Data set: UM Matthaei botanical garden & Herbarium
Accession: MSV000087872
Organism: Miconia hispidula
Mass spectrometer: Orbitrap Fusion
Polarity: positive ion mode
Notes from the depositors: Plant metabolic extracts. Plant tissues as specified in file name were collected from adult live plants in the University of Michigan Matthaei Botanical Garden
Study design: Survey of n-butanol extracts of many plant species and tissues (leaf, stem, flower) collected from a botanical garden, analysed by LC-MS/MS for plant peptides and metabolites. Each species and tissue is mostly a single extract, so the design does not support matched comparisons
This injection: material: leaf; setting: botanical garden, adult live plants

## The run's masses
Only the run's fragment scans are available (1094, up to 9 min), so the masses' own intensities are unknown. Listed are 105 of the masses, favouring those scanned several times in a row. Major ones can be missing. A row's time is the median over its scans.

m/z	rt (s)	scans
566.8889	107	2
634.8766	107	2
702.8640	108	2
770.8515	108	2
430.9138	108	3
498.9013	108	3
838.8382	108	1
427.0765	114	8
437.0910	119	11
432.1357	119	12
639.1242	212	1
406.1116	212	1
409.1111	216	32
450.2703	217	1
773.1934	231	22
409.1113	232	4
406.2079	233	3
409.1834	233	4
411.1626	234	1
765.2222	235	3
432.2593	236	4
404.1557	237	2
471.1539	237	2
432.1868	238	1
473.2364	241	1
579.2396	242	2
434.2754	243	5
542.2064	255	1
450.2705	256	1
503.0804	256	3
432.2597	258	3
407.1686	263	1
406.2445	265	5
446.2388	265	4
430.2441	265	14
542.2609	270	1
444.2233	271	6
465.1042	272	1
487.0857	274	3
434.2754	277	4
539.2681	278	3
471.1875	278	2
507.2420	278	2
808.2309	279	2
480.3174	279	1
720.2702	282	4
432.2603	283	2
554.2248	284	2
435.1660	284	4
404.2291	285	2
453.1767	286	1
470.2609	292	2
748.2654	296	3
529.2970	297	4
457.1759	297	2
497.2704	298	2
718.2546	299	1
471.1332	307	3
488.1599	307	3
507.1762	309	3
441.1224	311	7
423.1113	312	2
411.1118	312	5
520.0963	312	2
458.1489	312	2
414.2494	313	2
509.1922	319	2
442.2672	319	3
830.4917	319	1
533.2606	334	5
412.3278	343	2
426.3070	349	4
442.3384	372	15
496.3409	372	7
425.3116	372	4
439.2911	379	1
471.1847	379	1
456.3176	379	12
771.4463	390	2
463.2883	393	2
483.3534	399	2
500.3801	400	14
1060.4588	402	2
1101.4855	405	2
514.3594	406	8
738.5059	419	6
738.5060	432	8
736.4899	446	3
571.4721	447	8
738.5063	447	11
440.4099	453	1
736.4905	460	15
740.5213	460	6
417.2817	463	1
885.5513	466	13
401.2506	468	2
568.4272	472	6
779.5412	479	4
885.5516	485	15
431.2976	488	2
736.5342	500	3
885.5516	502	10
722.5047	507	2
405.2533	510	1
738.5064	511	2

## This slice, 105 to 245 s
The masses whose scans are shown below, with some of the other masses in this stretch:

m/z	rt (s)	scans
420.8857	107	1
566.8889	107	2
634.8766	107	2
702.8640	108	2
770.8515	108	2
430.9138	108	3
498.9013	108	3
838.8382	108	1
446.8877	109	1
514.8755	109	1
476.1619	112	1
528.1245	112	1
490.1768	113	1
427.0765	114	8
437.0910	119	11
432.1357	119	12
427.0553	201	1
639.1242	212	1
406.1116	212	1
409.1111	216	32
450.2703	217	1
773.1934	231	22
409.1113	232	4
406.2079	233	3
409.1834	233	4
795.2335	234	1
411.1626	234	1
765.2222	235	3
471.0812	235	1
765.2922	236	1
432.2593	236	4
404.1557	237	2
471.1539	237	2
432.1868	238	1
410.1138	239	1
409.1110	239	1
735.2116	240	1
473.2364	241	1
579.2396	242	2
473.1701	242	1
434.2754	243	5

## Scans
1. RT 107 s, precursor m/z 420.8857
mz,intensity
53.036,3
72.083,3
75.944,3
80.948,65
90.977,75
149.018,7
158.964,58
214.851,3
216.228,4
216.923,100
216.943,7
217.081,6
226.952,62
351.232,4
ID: Reads as inorganic or metal-containing ion. (p = 0.80)

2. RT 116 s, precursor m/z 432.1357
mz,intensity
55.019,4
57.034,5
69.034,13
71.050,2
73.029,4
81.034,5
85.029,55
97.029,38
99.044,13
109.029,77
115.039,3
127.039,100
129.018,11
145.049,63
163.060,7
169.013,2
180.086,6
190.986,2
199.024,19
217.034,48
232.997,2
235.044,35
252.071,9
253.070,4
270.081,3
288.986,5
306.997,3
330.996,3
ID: C14H26NO14+; most likely C14H22O14 as [M+NH4]+. No structure assigned. (p = 0.99).
Peak assignments:
57.034 C3H5O+
69.034 C4H5O+
73.029 C3H5O2+
81.034 C5H5O+
85.029 C4H5O2+
97.029 C5H5O2+
99.044 C5H7O2+
109.029 C6H5O2+
127.039 C6H7O3+
129.018 C5H5O4+
145.049 C6H9O4+
163.060 C6H11O5+
180.086 C6H14NO5+
199.024 C8H7O6+
217.034 C8H9O7+
235.044 C8H11O8+
252.071 C8H14NO8+

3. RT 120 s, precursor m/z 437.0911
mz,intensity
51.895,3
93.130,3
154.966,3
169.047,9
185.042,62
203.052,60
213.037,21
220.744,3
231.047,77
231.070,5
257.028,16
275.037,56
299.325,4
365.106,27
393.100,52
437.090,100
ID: Comes out with scan 2, and the two masses fit one molecule, C14H22O14, as [M+NH4]+ there and [M+Na]+ here. So this ion is probably C14H22NaO14+.
Structure candidates for C14H22O14 [M+Na]+, most likely first:
O=C(O)C(=O)OCC1OC(OC2(CO)OC(CO)C(O)C2O)C(O)C(O)C1O (in silico) 7%
O=C(O)C(=O)OCC1(OC2OC(CO)C(O)C(O)C2O)OC(CO)C(O)C1O (in silico) 3%
none of these 90%
Peak assignments:
169.047 C6H10NaO4+
185.042 C6H10NaO5+
203.052 C6H12NaO6+
213.037 C7H10NaO6+
231.047 C7H12NaO7+
257.028 C8H10NaO8+
275.037 C8H12NaO9+
365.106 C12H22NaO11+ (loss of C2O3)
393.100 C13H22NaO12+ (loss of CO2)
437.090 precursor

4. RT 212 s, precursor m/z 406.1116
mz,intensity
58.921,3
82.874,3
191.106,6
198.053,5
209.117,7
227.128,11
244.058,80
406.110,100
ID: C17H21NNaO9+; most likely C17H21NO9 as [M+Na]+. No structure assigned. This scan alone may not settle the call. (p = 0.76).
Structure candidates for C17H21NO9 [M+Na]+, most likely first:
O=C(C=Cc1ccc(O)cc1)NCCOC1OC(C(=O)O)C(O)C(O)C1O (in silico) 11%
CC(C(=O)c1ccc(C(=O)O)cc1)N(C)C1OC(C(=O)O)C(O)C(O)C1O 7%
none of these 82%
Peak assignments:
191.106 C12H15O2+
198.053 C10H9NNaO2+
209.117 C12H17O3+
227.128 C12H19O4+
244.058 C11H11NNaO4+
406.110 precursor

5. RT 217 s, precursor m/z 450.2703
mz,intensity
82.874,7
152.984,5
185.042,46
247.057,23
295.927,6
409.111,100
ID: Composition C21H40NO9+; not identified further. This scan alone may not settle the call. Much of the strong signal is not assigned to this ion.

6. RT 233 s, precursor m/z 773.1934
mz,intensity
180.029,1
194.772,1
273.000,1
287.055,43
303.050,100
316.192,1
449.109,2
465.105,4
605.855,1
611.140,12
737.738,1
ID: C36H37O19+; most likely C36H37O19 as [M]+. No structure assigned. (p = 0.72). Likely class: Flavonoids.
Structure candidates for C36H37O19 [M]+, most likely first:
O=C(C=Cc1ccc(O)cc1)OCC1OC(Oc2cc3c(OC4OC(CO)C(O)C(O)C4O)cc(O)cc3[o+]c2-c2cc(O)c(O)c(O)c2)C(O)C(O)C1O 10%
none of these 90%
Peak assignments:
287.055 C15H11O6+
303.050 C15H11O7+
611.140 C30H27O14+

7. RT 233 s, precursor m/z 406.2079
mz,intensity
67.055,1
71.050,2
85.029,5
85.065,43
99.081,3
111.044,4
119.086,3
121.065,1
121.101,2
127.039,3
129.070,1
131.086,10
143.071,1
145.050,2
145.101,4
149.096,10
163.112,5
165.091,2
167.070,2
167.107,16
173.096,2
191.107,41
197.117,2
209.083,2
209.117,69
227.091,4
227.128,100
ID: 12:4+3O fatty acyl hexoside, C18H28O9, [M+NH4]+, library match (level 2). SMILES O=C(O)CC1CCC(=O)C1CC=CCCOC1OC(CO)C(O)C(O)C1O Isomers are not excluded. Compound class: Lipids and lipid-like molecules > Fatty Acyls.
Peak assignments:
71.050 C4H7O+
85.029 C4H5O2+
85.065 C5H9O+
99.081 C6H11O+
111.044 C6H7O2+
127.039 C6H7O3+
131.086 C10H11+
143.071 C7H11O3+
145.050 C6H9O4+
145.101 C11H13+
149.096 C10H13O+
163.112 C11H15O+
165.091 C10H13O2+
167.107 C10H15O2+
191.107 C12H15O2+
197.117 C11H17O3+
209.117 C12H17O3+
227.128 C12H19O4+

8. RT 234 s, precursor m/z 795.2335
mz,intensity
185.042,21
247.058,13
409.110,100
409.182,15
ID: Ion formula probably C34H44NaO20+. (p = 0.56).
Peak assignments:
185.042 C6H10NaO5+
247.058 C11H12NaO5+
409.110 C17H22NaO10+
409.182 C19H30NaO8+

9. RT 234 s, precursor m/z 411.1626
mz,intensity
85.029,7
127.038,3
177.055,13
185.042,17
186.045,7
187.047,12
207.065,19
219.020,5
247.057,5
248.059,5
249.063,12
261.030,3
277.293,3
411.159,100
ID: Elutes with scan 7, and the two masses fit one molecule, C18H28O9, as [M+NH4]+ there and [M+Na]+ here. From this scan alone: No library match. No formula scored well. Fragments with one fitting formula: 85.029 C4H5O2+.

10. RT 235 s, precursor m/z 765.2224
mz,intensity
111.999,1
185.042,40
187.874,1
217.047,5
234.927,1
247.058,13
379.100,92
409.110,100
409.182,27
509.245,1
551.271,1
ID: Ion formula probably C33H42NaO19+. (p = 0.66).
Peak assignments:
185.042 C6H10NaO5+
217.047 C10H10NaO4+
247.058 C11H12NaO5+
379.100 C16H20NaO9+
409.110 C17H22NaO10+
409.182 C19H30NaO8+

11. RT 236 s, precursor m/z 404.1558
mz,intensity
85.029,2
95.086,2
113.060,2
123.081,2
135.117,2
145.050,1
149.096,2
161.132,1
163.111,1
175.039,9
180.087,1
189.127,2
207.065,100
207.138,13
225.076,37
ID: C17H26NO10+; most likely C17H22O10 as [M+NH4]+. No structure assigned. (p = 0.98). Likely class: Organooxygen compounds.
Structure candidates for C17H22O10 [M+NH4]+, most likely first:
Sinapic acid O-glucoside, COc1cc(C=CC(=O)O)cc(OC)c1OC1OC(CO)C(O)C(O)C1O 44%
Sinapoylhexoside, COc1cc(C=CC(=O)OC2OC(CO)C(O)C(O)C2O)cc(OC)c1O 40%
none of these 16%
Peak assignments:
175.039 C10H7O3+
207.065 C11H11O4+
207.138 C13H19O2+
225.076 C11H13O5+

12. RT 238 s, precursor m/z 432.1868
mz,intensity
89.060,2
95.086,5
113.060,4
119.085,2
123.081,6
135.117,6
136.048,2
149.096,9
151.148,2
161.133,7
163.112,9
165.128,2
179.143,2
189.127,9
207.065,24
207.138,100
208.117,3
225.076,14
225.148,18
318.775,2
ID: C19H30NO10+; most likely C19H26O10 as [M+NH4]+. No structure assigned. (p = 0.92).
Structure candidates for C19H26O10 [M+NH4]+, most likely first:
CCOC1OC(COC(=O)C=Cc2cc(OC)c(O)c(OC)c2)C(O)C(O)C1O (in silico) 14%
CCOC1OC(CO)C(O)C(O)C1OC(=O)C=Cc1cc(OC)c(O)c(OC)c1 5%
none of these 81%
Peak assignments:
95.086 C7H11+
113.060 C6H9O2+
123.081 C8H11O+
135.117 C10H15+
149.096 C10H13O+
161.133 C12H17+
163.112 C11H15O+
189.127 C13H17O+
207.065 C11H11O4+
207.138 C13H19O2+
225.076 C11H13O5+
225.148 C13H21O3+

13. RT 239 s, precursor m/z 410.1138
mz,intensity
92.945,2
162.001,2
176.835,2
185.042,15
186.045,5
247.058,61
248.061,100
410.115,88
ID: Composition C17H22NaO10+; not identified further. The selected precursor is its M+1 isotope peak.

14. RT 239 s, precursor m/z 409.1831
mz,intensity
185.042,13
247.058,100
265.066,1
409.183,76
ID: Ion formula probably C19H30NaO8+. (p = 0.58).
Peak assignments:
185.042 C6H10NaO5+
247.058 C11H12NaO5+
409.183 precursor

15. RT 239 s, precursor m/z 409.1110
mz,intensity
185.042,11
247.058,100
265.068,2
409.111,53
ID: Appears at about the same time as scan 11, and the two masses fit one molecule, C17H22O10, as [M+NH4]+ there and [M+Na]+ here. So this ion is probably C17H22NaO10+.
Peak assignments:
185.042 C6H10NaO5+
247.058 C11H12NaO5+
409.111 precursor

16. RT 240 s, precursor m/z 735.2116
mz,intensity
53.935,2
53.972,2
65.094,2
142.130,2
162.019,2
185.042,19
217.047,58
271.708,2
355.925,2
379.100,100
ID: Composition C32H40NaO18+; not identified further. (p = 1.00).
Peak assignments:
185.042 C6H10NaO5+
217.047 C10H10NaO4+
379.100 C16H20NaO9+

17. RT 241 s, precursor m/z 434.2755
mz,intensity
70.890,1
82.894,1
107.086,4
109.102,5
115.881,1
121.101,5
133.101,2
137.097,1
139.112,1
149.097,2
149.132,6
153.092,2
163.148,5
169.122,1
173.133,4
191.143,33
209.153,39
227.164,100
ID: C21H40NO8+; most likely C21H36O8 as [M+NH4]+. No structure assigned. (p = 0.96).
Peak assignments:
107.086 C8H11+
109.102 C8H13+
121.101 C9H13+
149.132 C11H17+
163.148 C12H19+
173.133 C13H17+
191.143 C13H19O+
209.153 C13H21O2+
227.164 C13H23O3+

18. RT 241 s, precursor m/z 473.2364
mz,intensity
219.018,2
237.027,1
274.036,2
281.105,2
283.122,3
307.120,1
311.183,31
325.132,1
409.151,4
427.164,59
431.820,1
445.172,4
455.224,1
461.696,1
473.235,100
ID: Composition C21H38NaO10+; not identified further. This scan alone may not settle the call.

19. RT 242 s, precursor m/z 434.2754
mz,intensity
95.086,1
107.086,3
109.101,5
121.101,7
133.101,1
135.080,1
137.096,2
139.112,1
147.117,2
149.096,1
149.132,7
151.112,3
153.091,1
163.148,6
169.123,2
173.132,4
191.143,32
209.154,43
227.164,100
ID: C21H40NO8+; most likely C21H36O8 as [M+NH4]+. No structure assigned. (p = 0.97).
Peak assignments:
109.101 C8H13+
121.101 C9H13+
149.132 C11H17+
163.148 C12H19+
191.143 C13H19O+
209.154 C13H21O2+
227.164 C13H23O3+

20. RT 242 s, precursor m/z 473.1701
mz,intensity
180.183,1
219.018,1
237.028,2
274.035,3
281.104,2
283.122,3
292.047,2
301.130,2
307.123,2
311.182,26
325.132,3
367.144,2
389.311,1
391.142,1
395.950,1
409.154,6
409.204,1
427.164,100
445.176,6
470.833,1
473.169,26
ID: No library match. Ranked ion formulas (unconfirmed): C19H29N4O8S+, score 0.08. Mass differences fit CH2O2 to 427.164.

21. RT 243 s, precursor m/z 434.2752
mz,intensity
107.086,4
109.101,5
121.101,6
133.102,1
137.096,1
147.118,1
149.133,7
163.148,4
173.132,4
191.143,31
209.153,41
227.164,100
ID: C21H40NO8+; most likely C21H36O8 as [M+NH4]+. No structure assigned. (p = 0.97).
Peak assignments:
109.101 C8H13+
121.101 C9H13+
149.133 C11H17+
191.143 C13H19O+
209.153 C13H21O2+
227.164 C13H23O3+

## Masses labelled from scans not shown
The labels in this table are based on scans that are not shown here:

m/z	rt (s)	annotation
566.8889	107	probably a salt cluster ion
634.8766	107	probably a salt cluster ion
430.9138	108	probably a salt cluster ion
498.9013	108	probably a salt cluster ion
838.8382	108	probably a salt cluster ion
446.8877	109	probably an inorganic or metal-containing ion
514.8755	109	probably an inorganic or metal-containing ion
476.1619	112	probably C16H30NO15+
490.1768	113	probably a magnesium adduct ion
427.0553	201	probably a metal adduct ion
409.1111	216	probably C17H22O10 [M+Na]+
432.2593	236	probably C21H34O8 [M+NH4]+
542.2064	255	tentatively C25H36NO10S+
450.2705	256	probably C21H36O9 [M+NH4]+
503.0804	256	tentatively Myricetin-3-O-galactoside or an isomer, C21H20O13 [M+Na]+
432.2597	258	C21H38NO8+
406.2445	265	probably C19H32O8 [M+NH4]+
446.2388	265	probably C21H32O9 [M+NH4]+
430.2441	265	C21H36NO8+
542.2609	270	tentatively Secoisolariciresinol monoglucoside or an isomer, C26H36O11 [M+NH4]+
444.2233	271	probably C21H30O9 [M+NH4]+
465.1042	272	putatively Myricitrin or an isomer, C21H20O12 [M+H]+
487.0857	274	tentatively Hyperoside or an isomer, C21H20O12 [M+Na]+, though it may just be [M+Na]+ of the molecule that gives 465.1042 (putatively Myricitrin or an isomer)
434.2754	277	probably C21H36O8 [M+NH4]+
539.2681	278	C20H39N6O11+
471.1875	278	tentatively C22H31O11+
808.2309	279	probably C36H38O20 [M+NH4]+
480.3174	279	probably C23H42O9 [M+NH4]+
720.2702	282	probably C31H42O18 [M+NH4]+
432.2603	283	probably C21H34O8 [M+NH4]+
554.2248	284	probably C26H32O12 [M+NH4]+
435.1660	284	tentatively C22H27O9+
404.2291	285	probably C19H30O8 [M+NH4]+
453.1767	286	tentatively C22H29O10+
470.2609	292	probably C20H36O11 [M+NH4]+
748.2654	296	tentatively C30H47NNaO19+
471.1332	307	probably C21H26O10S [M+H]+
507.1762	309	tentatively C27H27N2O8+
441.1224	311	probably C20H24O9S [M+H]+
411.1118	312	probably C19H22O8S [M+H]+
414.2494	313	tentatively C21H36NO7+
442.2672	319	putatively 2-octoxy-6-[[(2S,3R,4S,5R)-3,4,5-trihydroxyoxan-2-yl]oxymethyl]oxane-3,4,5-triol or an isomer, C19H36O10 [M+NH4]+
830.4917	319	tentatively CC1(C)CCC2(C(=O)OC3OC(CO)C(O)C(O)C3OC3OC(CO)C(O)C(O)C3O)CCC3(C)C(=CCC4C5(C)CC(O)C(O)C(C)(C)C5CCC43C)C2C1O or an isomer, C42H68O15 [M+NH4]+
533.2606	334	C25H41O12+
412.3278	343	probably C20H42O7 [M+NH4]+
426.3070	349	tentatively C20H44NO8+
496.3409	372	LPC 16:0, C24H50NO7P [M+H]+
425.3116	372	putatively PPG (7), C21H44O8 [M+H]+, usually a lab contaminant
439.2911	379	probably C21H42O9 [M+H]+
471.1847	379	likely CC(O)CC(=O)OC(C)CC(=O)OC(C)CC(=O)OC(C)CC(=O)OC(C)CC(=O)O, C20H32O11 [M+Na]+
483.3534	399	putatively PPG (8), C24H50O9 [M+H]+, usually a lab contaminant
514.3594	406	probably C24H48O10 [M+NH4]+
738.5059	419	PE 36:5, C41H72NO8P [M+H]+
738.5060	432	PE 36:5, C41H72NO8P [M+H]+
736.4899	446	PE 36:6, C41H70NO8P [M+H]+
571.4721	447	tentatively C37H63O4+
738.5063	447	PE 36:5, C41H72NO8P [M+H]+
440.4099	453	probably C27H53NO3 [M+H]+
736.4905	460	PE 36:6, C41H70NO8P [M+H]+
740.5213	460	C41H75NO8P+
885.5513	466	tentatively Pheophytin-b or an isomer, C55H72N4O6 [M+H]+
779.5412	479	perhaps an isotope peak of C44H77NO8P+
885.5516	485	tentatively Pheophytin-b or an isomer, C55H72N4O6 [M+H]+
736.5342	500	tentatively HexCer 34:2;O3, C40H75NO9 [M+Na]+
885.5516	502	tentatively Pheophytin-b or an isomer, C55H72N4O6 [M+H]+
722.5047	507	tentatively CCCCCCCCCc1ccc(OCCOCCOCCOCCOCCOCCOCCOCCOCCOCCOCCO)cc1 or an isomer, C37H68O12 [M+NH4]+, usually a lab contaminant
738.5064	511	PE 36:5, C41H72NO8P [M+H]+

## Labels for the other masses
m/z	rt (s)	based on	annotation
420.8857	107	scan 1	probably an inorganic or metal-containing ion
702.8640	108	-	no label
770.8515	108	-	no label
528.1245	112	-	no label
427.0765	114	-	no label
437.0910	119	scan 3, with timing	probably [M+Na]+ of the molecule that gives 432.1357 (C14H22O14)
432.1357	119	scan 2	probably C14H22O14 [M+NH4]+
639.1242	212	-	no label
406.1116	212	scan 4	probably C17H21NO9 [M+Na]+
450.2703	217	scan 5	probably C21H40NO9+ (the spectrum may be mixed)
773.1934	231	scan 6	probably C36H37O19 [M]+
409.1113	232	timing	probably [M+Na]+ of the molecule that gives 404.1557 (C17H22O10)
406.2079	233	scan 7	putatively 12:4+3O fatty acyl hexoside or an isomer, C18H28O9 [M+NH4]+
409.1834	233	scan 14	tentatively C19H30NaO8+
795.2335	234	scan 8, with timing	probably [2M+Na]+ of the molecule that gives 404.1557 (C17H22O10)
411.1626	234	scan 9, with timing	probably [M+Na]+ of the molecule that gives 406.2079 (putatively 12:4+3O fatty acyl hexoside or an isomer)
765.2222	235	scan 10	tentatively C33H42NaO19+
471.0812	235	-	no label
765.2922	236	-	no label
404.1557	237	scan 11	probably C17H22O10 [M+NH4]+
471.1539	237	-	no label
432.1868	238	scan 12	probably C19H26O10 [M+NH4]+
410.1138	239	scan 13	perhaps an isotope peak of C17H22NaO10+
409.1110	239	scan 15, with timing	probably [M+Na]+ of the molecule that gives 404.1557 (C17H22O10)
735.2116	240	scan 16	C32H40NaO18+
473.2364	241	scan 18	probably C21H38NaO10+
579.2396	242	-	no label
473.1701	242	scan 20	no label
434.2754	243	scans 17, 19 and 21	probably C21H36O8 [M+NH4]+
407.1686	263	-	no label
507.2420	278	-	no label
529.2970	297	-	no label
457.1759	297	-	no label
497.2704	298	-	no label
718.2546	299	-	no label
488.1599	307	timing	probably [M+NH4]+ of the molecule that gives 471.1332 (C21H26O10S)
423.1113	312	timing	probably [M+H-H2O]+ of the molecule that gives 441.1224 (C20H24O9S)
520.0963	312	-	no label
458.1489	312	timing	probably [M+NH4]+ of the molecule that gives 441.1224 (C20H24O9S)
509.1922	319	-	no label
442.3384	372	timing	probably [M+NH4]+ of the molecule that gives 425.3116 (putatively PPG (7)), usually a lab contaminant
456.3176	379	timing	probably [M+NH4]+ of the molecule that gives 439.2911 (C21H42O9)
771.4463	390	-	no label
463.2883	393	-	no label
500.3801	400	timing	probably [M+NH4]+ of the molecule that gives 483.3534 (putatively PPG (8)), usually a lab contaminant
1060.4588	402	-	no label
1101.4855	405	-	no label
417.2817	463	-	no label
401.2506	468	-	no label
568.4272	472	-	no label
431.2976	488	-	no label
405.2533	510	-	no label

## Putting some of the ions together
- At 119 s, 2 masses probably come from one molecule, C14H22O14: 432.1357 [M+NH4]+ and 437.0910 [M+Na]+.
- At 233 s, 2 masses probably come from one molecule, putatively 12:4+3O fatty acyl hexoside or an isomer (C18H28O9): 406.2079 [M+NH4]+ and 411.1626 [M+Na]+.
- At 237 s, 4 masses probably come from one molecule, C17H22O10: 404.1557 [M+NH4]+, 409.1110 [M+Na]+, 409.1113 [M+Na]+ and 795.2335 [2M+Na]+.
- At 307 s, 2 masses probably come from one molecule, C21H26O10S: 471.1332 [M+H]+ and 488.1599 [M+NH4]+.
- At 311 s, 3 masses probably come from one molecule, C20H24O9S: 441.1224 [M+H]+, 458.1489 [M+NH4]+ and 423.1113 [M+H-H2O]+.
- At 372 s, 2 masses probably come from one molecule, putatively PPG (7) (C21H44O8), usually a lab contaminant: 425.3116 [M+H]+ and 442.3384 [M+NH4]+.
- At 379 s, 2 masses probably come from one molecule, C21H42O9: 439.2911 [M+H]+ and 456.3176 [M+NH4]+.
- At 399 s, 2 masses probably come from one molecule, putatively PPG (8) (C24H50O9), usually a lab contaminant: 483.3534 [M+H]+ and 500.3801 [M+NH4]+.